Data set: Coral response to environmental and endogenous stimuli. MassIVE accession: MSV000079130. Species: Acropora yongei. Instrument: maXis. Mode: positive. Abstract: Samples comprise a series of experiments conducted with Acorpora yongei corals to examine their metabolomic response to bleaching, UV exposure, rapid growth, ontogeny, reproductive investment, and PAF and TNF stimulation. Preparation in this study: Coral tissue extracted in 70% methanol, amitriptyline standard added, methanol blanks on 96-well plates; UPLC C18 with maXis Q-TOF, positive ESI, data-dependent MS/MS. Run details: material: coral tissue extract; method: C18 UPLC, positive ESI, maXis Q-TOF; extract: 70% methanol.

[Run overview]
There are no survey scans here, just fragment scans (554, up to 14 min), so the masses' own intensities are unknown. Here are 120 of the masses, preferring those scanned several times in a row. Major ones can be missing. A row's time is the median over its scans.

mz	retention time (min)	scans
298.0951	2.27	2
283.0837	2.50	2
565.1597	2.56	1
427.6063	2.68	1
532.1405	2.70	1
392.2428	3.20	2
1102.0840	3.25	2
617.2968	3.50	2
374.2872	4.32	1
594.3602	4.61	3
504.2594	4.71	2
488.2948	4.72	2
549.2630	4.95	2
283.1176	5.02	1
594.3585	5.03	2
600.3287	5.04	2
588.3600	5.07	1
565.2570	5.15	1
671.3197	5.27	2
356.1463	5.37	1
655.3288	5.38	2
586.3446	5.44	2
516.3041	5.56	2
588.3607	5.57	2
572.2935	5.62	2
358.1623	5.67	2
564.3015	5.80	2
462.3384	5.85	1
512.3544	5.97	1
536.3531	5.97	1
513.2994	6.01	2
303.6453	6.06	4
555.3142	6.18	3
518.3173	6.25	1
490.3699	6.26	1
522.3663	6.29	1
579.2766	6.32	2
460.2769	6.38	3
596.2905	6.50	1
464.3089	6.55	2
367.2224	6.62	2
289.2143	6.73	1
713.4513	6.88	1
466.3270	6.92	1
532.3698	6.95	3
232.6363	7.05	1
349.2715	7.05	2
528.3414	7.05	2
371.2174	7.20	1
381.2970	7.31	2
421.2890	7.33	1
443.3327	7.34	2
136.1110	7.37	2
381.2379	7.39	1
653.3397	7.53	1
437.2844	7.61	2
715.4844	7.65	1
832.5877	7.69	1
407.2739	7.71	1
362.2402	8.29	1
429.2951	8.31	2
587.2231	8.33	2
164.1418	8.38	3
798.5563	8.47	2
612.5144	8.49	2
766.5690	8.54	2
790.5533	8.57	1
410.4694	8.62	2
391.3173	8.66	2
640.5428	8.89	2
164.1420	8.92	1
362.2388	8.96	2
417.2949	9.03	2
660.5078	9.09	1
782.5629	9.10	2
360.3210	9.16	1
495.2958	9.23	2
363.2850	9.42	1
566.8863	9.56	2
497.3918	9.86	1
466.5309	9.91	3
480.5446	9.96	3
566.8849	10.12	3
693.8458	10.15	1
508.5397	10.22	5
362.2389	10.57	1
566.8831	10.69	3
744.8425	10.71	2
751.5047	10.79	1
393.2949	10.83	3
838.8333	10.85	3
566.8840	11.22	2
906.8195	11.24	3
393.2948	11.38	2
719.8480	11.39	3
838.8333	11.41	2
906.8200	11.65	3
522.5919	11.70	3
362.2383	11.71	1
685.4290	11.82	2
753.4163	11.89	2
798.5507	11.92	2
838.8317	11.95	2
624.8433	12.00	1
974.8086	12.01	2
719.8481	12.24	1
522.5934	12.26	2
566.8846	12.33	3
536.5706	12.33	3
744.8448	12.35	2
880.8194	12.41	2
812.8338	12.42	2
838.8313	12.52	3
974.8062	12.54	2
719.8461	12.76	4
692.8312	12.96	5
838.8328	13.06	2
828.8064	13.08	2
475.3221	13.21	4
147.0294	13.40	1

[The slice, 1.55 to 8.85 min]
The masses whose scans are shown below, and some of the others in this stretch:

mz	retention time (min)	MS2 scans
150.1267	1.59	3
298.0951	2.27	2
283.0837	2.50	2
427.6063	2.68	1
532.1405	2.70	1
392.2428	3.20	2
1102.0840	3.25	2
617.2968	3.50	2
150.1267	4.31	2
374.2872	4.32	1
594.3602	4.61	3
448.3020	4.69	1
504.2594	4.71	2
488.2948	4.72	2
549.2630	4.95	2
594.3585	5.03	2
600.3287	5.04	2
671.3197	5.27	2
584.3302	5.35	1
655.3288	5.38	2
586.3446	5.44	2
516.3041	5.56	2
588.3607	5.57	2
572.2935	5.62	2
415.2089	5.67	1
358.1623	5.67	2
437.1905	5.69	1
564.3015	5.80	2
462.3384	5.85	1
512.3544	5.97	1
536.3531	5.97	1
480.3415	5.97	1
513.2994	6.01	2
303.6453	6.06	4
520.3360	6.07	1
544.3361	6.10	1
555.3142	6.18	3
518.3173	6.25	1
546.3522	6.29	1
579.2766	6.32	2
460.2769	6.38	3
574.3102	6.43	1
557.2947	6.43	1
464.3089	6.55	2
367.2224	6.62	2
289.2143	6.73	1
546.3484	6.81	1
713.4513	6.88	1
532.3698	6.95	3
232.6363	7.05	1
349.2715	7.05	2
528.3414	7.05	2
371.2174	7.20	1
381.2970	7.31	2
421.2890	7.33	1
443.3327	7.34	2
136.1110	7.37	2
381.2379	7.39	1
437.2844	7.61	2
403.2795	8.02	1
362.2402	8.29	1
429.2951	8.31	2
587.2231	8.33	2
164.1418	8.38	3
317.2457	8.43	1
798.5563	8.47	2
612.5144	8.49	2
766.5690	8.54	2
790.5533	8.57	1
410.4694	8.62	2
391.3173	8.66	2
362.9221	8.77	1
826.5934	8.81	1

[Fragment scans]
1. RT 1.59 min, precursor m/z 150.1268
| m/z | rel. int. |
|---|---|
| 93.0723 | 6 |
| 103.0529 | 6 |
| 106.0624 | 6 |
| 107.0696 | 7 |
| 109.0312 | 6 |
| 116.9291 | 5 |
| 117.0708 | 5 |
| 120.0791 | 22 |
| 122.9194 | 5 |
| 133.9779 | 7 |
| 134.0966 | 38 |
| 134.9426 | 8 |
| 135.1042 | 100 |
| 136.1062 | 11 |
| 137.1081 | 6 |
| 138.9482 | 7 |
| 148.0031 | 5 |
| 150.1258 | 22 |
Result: Best ion formula, uncertain: C10H16N+. This scan alone may not settle the call.
Assigned peaks:
- 120.0791 = C8H10N+ (loss of C2H6)
- 134.0966 = C9H12N+ (loss of CH4)
- 150.1258 = C10H16N+ (precursor)

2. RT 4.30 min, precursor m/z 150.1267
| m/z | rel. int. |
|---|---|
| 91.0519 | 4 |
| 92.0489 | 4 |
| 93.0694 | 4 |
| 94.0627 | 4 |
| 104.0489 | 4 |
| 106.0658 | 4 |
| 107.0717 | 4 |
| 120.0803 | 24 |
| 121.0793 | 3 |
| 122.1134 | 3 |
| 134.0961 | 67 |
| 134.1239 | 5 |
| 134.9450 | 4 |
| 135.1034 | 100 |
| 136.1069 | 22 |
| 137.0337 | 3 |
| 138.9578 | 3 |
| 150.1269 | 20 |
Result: Composition C10H16N+; not identified further. Class: Pyridines and derivatives. This scan alone may not settle the call.
Assigned peaks:
- 120.0803 = C8H10N+ (loss of C2H6)
- 134.0961 = C9H12N+ (loss of CH4)
- 150.1269 = C10H16N+ (precursor)

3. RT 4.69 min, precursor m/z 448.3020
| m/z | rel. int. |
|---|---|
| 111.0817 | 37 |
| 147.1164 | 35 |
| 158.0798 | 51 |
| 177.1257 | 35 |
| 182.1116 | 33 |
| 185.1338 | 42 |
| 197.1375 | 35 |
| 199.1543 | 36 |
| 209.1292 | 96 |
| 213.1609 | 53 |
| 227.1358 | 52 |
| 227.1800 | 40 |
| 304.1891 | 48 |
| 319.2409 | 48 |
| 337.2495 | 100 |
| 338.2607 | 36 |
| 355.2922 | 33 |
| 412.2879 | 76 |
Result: Best ion formula, uncertain: C26H42NO5+. Class: Steroids and steroid derivatives.
Assigned peaks:
- 111.0817 = C7H11O+
- 147.1164 = C11H15+
- 158.0798 = C7H12NO3+
- 177.1257 = C12H17O+
- 185.1338 = C14H17+
- 227.1800 = C17H23+
- 304.1891 = C18H26NO3+
- 319.2409 = C24H31+
- 337.2495 = C24H33O+
- 412.2879 = C26H38NO3+ (loss of 2 H2O)

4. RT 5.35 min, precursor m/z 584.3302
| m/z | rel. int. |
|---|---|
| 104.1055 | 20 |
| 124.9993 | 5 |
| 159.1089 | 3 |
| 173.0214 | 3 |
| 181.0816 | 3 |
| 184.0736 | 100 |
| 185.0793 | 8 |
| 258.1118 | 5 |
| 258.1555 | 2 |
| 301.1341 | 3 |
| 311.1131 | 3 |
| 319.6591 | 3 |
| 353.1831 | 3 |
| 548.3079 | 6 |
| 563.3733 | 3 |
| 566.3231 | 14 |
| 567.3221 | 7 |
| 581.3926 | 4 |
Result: Likely formula C30H50NO8P ([M+H]+, ion C30H51NO8P+).
Assigned peaks:
- 104.1055 = C5H14NO+
- 124.9993 = C2H6O4P+
- 548.3079 = C30H47NO6P+ (loss of 2 H2O)
- 566.3231 = C30H49NO7P+ (loss of H2O)

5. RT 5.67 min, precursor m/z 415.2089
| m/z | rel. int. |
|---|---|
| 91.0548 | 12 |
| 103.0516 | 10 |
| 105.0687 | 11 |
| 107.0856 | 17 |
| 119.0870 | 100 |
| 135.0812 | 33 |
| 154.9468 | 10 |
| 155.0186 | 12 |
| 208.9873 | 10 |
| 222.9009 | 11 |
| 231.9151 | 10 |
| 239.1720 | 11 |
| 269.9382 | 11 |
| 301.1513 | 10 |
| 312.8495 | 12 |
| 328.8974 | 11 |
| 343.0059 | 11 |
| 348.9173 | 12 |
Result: Best ion formula, uncertain: C24H31O6+. This scan alone may not settle the call.
Assigned peaks:
- 91.0548 = C7H7+
- 105.0687 = C8H9+
- 107.0856 = C8H11+
- 119.0870 = C9H11+
- 135.0812 = C9H11O+

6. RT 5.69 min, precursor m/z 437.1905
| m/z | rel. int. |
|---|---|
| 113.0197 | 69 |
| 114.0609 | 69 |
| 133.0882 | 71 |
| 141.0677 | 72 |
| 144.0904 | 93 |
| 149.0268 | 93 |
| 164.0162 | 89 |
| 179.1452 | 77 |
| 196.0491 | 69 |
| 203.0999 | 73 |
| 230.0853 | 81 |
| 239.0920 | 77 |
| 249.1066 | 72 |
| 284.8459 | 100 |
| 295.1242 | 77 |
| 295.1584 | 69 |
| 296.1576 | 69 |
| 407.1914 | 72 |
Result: Best ion formula, uncertain: C24H30NaO6+. Another ion of the same compound would help confirm this.

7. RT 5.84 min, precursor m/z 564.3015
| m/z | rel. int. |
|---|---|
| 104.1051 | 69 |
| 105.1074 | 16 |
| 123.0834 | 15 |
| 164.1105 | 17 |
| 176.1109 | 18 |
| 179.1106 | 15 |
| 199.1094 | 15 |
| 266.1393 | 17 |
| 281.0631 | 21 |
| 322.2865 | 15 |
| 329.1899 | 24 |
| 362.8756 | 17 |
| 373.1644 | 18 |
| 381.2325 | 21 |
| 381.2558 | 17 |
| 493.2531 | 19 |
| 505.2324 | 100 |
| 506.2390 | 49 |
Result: Likely the lipid LPC 20:5 (C28H48NO7P, [M+Na]+).
Assigned peaks:
- 104.1051 = C5H14NO+
- 505.2324 = C25H39NaO7P+ (loss of C3H9N)

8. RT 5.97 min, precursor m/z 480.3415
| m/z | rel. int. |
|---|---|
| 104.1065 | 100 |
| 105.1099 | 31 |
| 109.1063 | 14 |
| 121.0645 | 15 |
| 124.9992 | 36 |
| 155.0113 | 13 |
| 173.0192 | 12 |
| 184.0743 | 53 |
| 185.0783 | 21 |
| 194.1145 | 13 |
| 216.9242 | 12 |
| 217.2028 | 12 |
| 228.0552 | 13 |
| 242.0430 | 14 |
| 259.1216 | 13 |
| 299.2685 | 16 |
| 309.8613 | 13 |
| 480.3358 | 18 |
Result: Tentatively the lipid LPC O-16:1 (C24H50NO6P, [M+H]+).
Assigned peaks:
- 104.1065 = C5H14NO+
- 121.0645 = C8H9O+
- 124.9992 = C2H6O4P+
- 173.0192 = C3H10O6P+

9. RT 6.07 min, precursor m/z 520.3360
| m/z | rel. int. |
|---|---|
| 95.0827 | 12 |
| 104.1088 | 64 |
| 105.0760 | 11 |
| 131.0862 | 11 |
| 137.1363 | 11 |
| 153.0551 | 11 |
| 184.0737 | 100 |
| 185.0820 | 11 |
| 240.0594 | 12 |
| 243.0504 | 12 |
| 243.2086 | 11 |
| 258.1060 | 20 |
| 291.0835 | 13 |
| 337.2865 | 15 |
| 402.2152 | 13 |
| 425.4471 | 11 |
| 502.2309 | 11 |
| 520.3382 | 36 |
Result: Tentatively the lipid LPC 18:2 (C26H50NO7P, [M+H]+).
Assigned peaks:
- 104.1088 = C5H14NO+
- 131.0862 = C10H11+
- 153.0551 = C8H9O3+
- 185.0820 = C9H13O4+
- 243.2086 = C18H27+
- 520.3382 = C26H51NO7P+ (precursor)

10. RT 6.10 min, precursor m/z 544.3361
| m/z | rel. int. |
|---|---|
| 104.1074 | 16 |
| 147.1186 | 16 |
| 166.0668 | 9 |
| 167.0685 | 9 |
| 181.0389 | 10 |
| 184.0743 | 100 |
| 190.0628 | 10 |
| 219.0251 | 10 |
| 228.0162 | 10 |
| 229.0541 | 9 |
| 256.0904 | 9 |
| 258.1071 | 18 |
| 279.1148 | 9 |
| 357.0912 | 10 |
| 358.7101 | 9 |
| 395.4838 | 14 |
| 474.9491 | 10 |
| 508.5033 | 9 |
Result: Tentatively the lipid LPC 20:4 (C28H50NO7P, [M+H]+).
Assigned peaks:
- 104.1074 = C5H14NO+
- 147.1186 = C11H15+
- 166.0668 = C12H8N+
- 167.0685 = C9H11O3+
- 190.0628 = C7H13NO3P+

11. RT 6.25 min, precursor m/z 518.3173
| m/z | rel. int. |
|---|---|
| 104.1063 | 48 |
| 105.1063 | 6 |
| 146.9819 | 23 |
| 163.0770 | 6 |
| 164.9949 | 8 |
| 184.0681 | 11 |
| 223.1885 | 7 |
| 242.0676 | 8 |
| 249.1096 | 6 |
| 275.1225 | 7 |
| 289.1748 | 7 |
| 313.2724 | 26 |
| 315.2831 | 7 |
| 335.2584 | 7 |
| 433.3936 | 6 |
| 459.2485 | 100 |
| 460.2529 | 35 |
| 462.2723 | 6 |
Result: Tentatively the lipid LPC 16:0 (C24H50NO7P, [M+Na]+).
Assigned peaks:
- 104.1063 = C5H14NO+
- 146.9819 = C2H5NaO4P+
- 163.0770 = C10H11O2+
- 313.2724 = C19H37O3+
- 459.2485 = C21H41NaO7P+ (loss of C3H9N)

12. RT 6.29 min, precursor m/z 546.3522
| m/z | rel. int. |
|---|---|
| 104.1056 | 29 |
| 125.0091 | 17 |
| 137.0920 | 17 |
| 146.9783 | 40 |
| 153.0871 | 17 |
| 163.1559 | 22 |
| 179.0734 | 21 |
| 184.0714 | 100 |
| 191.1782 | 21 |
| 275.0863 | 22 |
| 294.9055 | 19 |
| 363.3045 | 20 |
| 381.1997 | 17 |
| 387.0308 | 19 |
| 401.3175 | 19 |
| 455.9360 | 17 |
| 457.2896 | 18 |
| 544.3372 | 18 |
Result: Best ion formula, uncertain: C28H53NO7P+. This scan alone may not settle the call.

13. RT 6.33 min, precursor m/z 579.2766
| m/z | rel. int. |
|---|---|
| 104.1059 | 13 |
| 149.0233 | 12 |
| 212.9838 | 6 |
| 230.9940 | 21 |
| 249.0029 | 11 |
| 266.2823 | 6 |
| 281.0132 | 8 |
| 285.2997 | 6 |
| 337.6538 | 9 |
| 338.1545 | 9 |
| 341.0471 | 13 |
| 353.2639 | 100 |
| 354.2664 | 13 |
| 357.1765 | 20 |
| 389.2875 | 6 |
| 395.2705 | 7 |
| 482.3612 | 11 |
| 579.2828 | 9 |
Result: Best ion formula, uncertain: C28H45NaO9P+. Another ion of the same compound would help confirm this.
Assigned peaks:
- 149.0233 = C8H5O3+
- 357.1765 = C16H31NaO5P+
- 389.2875 = C21H41O6+

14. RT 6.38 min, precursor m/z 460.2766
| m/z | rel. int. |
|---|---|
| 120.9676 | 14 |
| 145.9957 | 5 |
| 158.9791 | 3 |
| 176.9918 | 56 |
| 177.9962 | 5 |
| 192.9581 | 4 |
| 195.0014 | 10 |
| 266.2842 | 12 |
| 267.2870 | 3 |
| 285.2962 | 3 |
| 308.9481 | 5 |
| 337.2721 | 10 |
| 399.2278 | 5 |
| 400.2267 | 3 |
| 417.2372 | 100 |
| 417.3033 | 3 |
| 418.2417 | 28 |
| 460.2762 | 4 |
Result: Likely formula C21H44NO6P ([M+Na]+, ion C21H44NNaO6P+). This scan alone may not settle the call.
Assigned peaks:
- 120.9676 = C2H2O4P+
- 176.9918 = C3H7NaO5P+
- 266.2842 = C18H36N+
- 337.2721 = C19H38NaO3+
- 399.2278 = C19H37NaO5P+ (loss of C2H7NO)
- 417.2372 = C19H39NaO6P+ (loss of C2H5N)
- 460.2762 = C21H44NNaO6P+ (precursor)

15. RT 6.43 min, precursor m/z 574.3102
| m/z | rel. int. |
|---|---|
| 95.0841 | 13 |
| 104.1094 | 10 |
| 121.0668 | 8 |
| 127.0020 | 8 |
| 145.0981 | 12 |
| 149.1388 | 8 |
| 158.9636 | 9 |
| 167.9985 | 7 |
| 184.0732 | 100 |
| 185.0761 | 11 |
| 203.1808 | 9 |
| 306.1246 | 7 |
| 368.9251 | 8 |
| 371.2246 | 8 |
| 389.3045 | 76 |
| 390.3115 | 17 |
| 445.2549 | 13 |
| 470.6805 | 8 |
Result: Tentatively the lipid LPS 22:4 (C28H48NO9P, [M+H]+).
Assigned peaks:
- 95.0841 = C7H11+
- 127.0020 = C5H3O4+
- 184.0732 = C5H15NO4P+
- 203.1808 = C15H23+
- 389.3045 = C25H41O3+
- 390.3115 = C21H45NO3P+

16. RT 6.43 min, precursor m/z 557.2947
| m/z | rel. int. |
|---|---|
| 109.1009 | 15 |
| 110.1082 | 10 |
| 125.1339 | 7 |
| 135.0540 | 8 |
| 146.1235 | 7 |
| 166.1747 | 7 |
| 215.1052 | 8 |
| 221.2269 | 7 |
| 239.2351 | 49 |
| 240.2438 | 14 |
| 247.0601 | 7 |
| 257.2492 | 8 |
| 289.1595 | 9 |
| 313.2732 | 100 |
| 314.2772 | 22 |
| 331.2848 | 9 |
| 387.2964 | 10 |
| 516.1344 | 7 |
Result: Tentatively the lipid SQMG 16:0 (C25H48O11S, [M+H]+).
Assigned peaks:
- 109.1009 = C8H13+
- 125.1339 = C9H17+
- 215.1052 = C14H15O2+
- 221.2269 = C16H29+
- 239.2351 = C16H31O+
- 257.2492 = C16H33O2+
- 313.2732 = C19H37O3+
- 331.2848 = C19H39O4+
- 387.2964 = C22H43O3S+

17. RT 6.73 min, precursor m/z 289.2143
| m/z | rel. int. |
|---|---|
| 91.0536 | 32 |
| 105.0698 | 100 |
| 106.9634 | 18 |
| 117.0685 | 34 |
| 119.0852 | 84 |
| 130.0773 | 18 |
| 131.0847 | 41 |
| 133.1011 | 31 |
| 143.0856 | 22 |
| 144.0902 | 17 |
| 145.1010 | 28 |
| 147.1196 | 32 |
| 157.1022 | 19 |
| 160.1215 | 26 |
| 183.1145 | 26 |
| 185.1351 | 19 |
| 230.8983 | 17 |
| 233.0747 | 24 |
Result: Best ion formula, uncertain: C19H29O2+.
Assigned peaks:
- 91.0536 = C7H7+
- 105.0698 = C8H9+
- 117.0685 = C9H9+
- 119.0852 = C9H11+
- 131.0847 = C10H11+
- 133.1011 = C10H13+
- 143.0856 = C11H11+
- 145.1010 = C11H13+
- 157.1022 = C12H13+

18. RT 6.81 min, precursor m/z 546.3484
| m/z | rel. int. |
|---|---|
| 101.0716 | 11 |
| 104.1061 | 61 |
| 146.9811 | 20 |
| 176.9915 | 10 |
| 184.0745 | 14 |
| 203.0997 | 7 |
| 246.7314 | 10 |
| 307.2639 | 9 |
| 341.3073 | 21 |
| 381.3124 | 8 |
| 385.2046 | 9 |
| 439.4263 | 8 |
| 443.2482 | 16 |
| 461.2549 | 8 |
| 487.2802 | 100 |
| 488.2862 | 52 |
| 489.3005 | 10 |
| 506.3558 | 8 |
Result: Tentatively the lipid LPC 18:0 (C26H54NO7P, [M+Na]+).
Assigned peaks:
- 104.1061 = C5H14NO+
- 146.9811 = C2H5NaO4P+
- 176.9915 = C3H7NaO5P+
- 443.2482 = C21H41NaO6P+
- 487.2802 = C23H45NaO7P+ (loss of C3H9N)
- 489.3005 = C23H47NaO7P+ (loss of C3H7N)

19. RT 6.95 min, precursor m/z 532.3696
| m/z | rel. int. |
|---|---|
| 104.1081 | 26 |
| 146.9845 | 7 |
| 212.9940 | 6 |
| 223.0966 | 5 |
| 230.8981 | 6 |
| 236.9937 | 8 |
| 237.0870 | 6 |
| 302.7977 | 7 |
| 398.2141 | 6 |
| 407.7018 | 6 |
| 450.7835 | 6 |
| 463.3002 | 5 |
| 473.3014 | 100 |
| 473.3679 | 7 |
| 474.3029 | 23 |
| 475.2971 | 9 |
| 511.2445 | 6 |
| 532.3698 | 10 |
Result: Best ion formula, uncertain: C26H56NNaO6P+. Class: Glycerophospholipids.
Assigned peaks:
- 104.1081 = C5H14NO+
- 146.9845 = C4H4O4P+
- 473.3014 = C23H47NaO6P+ (loss of C3H9N)
- 473.3679 = C25H55NaO4P+ (loss of CHNO2)
- 532.3698 = C26H56NNaO6P+ (precursor)

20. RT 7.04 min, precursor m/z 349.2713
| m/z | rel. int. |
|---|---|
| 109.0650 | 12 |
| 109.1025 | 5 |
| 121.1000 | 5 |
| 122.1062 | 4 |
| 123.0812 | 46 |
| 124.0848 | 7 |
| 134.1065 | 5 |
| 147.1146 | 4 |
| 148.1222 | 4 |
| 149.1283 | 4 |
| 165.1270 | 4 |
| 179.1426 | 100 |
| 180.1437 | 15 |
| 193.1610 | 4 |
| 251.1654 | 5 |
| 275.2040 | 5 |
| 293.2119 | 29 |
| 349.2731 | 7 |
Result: Best ion formula, uncertain: C22H37O3+.
Assigned peaks:
- 109.0650 = C7H9O+
- 109.1025 = C8H13+
- 121.1000 = C9H13+
- 123.0812 = C8H11O+
- 179.1426 = C12H19O+
- 251.1654 = C15H23O3+ (loss of C7H14)
- 293.2119 = C18H29O3+ (loss of C4H8)
- 349.2731 = C22H37O3+ (precursor)
Structure candidates for C22H36O3 [M+H]+, most likely first:
- 19% 12,15-Epoxy-13,14-dimethyleicosa-10,12,14-trienoic acid, CCCCCc1oc(C=CCCCCCCCCC(=O)O)c(C)c1C
- 13% CCCC=Cc1oc(CCCCCCCCCCC(=O)O)c(C)c1C
- 68% other

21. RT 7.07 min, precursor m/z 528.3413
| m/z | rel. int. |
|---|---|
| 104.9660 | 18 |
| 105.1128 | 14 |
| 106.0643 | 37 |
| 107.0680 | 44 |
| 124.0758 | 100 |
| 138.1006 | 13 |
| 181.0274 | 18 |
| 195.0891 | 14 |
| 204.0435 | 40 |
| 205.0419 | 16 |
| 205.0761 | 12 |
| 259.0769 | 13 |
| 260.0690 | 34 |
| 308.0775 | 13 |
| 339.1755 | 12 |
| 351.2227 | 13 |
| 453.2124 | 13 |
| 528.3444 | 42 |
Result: Best ion formula, uncertain: C28H51NO6P+.

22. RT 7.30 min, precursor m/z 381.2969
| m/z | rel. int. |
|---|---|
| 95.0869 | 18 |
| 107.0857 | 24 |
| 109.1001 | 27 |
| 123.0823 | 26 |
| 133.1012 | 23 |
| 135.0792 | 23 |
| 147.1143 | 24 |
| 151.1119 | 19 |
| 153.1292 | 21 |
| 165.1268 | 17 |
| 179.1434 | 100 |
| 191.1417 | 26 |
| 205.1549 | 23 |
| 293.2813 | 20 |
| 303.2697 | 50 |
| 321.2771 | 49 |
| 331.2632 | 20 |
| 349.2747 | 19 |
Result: Best ion formula, uncertain: C23H41O4+.
Assigned peaks:
- 95.0869 = C7H11+
- 107.0857 = C8H11+
- 109.1001 = C8H13+
- 133.1012 = C10H13+
- 135.0792 = C9H11O+
- 151.1119 = C10H15O+
- 153.1292 = C10H17O+
- 165.1268 = C11H17O+
- 179.1434 = C12H19O+
- 191.1417 = C13H19O+
- 293.2813 = C20H37O+ (loss of C3H4O3)
- 303.2697 = C21H35O+ (loss of C2H6O3)
- 321.2771 = C21H37O2+ (loss of C2H4O2)
- 331.2632 = C22H35O2+
- 349.2747 = C22H37O3+ (loss of CH4O)
Structure candidates for C23H40O4 [M+H]+, most likely first:
- 8% Persin, CCCCCC=CCC=CCCCCCCCC(=O)CC(O)COC(C)=O
- 4% [(5E,12Z)-2-hydroxy-4-oxohenicosa-5,12-dienyl] acetate, CCCCCCCCC=CCCCCCC=CC(=O)CC(O)COC(C)=O
- 88% other

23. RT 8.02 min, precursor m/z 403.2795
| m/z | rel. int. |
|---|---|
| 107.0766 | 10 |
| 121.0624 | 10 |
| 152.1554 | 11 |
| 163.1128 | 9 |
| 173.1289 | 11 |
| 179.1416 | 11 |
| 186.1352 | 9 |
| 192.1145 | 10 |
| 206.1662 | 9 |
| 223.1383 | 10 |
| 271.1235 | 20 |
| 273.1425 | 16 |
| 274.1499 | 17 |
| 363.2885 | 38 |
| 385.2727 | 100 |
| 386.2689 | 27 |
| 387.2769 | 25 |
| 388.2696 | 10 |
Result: Best ion formula, uncertain: C23H40NaO4+. This scan alone may not settle the call.
Assigned peaks:
- 121.0624 = C6H10NaO+
- 163.1128 = C11H15O+
- 385.2727 = C23H38NaO3+ (loss of H2O)

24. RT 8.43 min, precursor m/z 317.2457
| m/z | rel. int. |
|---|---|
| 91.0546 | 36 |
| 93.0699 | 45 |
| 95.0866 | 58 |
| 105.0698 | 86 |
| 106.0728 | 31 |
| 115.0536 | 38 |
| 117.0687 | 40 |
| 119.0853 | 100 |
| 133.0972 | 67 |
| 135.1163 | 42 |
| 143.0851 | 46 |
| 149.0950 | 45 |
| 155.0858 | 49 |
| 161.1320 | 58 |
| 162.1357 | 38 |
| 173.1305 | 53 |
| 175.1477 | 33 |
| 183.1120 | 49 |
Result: Tentatively the lipid FA 20:5 methyl ester (C21H32O2, [M+H]+).
Assigned peaks:
- 91.0546 = C7H7+
- 93.0699 = C7H9+
- 95.0866 = C7H11+
- 105.0698 = C8H9+
- 115.0536 = C9H7+
- 117.0687 = C9H9+
- 119.0853 = C9H11+
- 135.1163 = C10H15+
- 143.0851 = C11H11+
- 149.0950 = C10H13O+
- 155.0858 = C12H11+
- 161.1320 = C12H17+
- 173.1305 = C13H17+
- 175.1477 = C13H19+

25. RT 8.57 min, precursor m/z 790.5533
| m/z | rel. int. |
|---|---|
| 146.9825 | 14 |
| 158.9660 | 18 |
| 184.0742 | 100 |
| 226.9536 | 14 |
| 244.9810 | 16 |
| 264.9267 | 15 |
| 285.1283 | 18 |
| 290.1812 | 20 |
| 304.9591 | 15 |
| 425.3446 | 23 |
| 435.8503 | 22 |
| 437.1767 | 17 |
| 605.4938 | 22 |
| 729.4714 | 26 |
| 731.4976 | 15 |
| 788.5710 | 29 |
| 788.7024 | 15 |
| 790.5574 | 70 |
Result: Best ion formula, uncertain: C42H81NO10P+. This scan alone may not settle the call.

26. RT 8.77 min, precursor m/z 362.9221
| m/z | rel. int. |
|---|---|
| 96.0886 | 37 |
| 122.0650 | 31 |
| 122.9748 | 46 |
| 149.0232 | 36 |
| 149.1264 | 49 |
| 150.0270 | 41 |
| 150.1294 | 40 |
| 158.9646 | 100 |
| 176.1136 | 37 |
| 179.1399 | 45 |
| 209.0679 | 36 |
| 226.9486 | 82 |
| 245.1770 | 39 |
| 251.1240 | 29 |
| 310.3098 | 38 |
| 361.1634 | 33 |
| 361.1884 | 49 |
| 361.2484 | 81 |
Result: Reads as inorganic or metal-containing ion. This scan alone may not settle the call.

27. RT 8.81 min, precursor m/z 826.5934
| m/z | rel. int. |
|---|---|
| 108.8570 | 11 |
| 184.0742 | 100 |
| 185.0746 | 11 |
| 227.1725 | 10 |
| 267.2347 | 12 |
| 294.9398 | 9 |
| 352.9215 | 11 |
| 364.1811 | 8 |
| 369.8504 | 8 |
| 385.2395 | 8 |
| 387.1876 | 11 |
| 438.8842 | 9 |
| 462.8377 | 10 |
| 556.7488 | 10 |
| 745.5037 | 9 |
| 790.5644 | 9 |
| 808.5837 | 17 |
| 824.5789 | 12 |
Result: Likely formula C46H84NO9P ([M+H]+, ion C46H85NO9P+). Class: Glycerophospholipids.
Assigned peaks:
- 267.2347 = C17H31O2+
- 808.5837 = C46H83NO8P+ (loss of H2O)

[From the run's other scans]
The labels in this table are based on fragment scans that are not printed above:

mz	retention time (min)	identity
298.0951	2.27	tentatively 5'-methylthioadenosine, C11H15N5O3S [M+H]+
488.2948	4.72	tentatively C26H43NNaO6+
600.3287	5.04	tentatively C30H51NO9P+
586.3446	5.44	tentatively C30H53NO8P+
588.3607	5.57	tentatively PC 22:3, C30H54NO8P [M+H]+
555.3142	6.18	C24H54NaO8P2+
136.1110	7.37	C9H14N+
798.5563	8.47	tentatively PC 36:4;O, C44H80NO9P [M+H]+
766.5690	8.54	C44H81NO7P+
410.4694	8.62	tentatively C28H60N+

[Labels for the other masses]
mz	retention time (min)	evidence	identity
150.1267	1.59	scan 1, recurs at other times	tentatively C10H16N+ (perhaps background, or a peak's tail)
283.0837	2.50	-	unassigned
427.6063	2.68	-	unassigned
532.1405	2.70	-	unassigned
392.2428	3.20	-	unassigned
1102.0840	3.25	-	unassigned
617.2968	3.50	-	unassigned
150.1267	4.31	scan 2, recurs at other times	probably C10H16N+ (perhaps background, or a peak's tail)
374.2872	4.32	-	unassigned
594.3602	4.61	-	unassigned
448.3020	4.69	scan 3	tentatively C26H42NO5+
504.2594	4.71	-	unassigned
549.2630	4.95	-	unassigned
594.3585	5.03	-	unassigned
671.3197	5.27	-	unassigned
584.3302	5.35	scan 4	probably C30H50NO8P [M+H]+
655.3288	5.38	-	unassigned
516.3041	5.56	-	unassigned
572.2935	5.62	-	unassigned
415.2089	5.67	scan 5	tentatively C24H31O6+
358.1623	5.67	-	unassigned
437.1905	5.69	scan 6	tentatively C24H30NaO6+
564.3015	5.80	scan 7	likely LPC 20:5, C28H48NO7P [M+Na]+
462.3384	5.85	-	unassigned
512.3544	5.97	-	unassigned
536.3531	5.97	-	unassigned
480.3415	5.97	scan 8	tentatively LPC O-16:1, C24H50NO6P [M+H]+
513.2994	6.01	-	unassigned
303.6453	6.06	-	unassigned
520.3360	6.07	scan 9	tentatively LPC 18:2, C26H50NO7P [M+H]+
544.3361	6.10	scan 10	tentatively LPC 20:4, C28H50NO7P [M+H]+
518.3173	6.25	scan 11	tentatively LPC 16:0, C24H50NO7P [M+Na]+
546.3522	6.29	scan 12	tentatively C28H53NO7P+
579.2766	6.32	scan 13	tentatively C28H45NaO9P+
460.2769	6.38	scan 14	probably C21H44NO6P [M+Na]+
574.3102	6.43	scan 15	tentatively LPS 22:4, C28H48NO9P [M+H]+
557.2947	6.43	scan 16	tentatively SQMG 16:0, C25H48O11S [M+H]+
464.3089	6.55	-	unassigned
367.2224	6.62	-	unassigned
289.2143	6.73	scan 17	tentatively C19H29O2+
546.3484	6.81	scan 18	tentatively LPC 18:0, C26H54NO7P [M+Na]+
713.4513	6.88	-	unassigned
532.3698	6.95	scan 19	tentatively C26H56NNaO6P+
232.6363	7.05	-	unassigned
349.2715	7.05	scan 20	tentatively C22H37O3+
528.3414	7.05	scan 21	tentatively C28H51NO6P+
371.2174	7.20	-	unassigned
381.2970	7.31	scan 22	tentatively C23H41O4+
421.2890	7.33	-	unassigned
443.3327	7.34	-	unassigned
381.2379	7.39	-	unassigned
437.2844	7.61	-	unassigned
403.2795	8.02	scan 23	tentatively C23H40NaO4+
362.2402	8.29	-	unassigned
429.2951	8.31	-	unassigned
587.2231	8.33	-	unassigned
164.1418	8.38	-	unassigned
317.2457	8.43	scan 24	tentatively FA 20:5 methyl ester, C21H32O2 [M+H]+
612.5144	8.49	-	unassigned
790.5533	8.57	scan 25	tentatively C42H81NO10P+
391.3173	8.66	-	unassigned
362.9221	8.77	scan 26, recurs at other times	probably an inorganic or metal-containing ion (perhaps background, or a peak's tail)
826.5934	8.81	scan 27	probably C46H84NO9P [M+H]+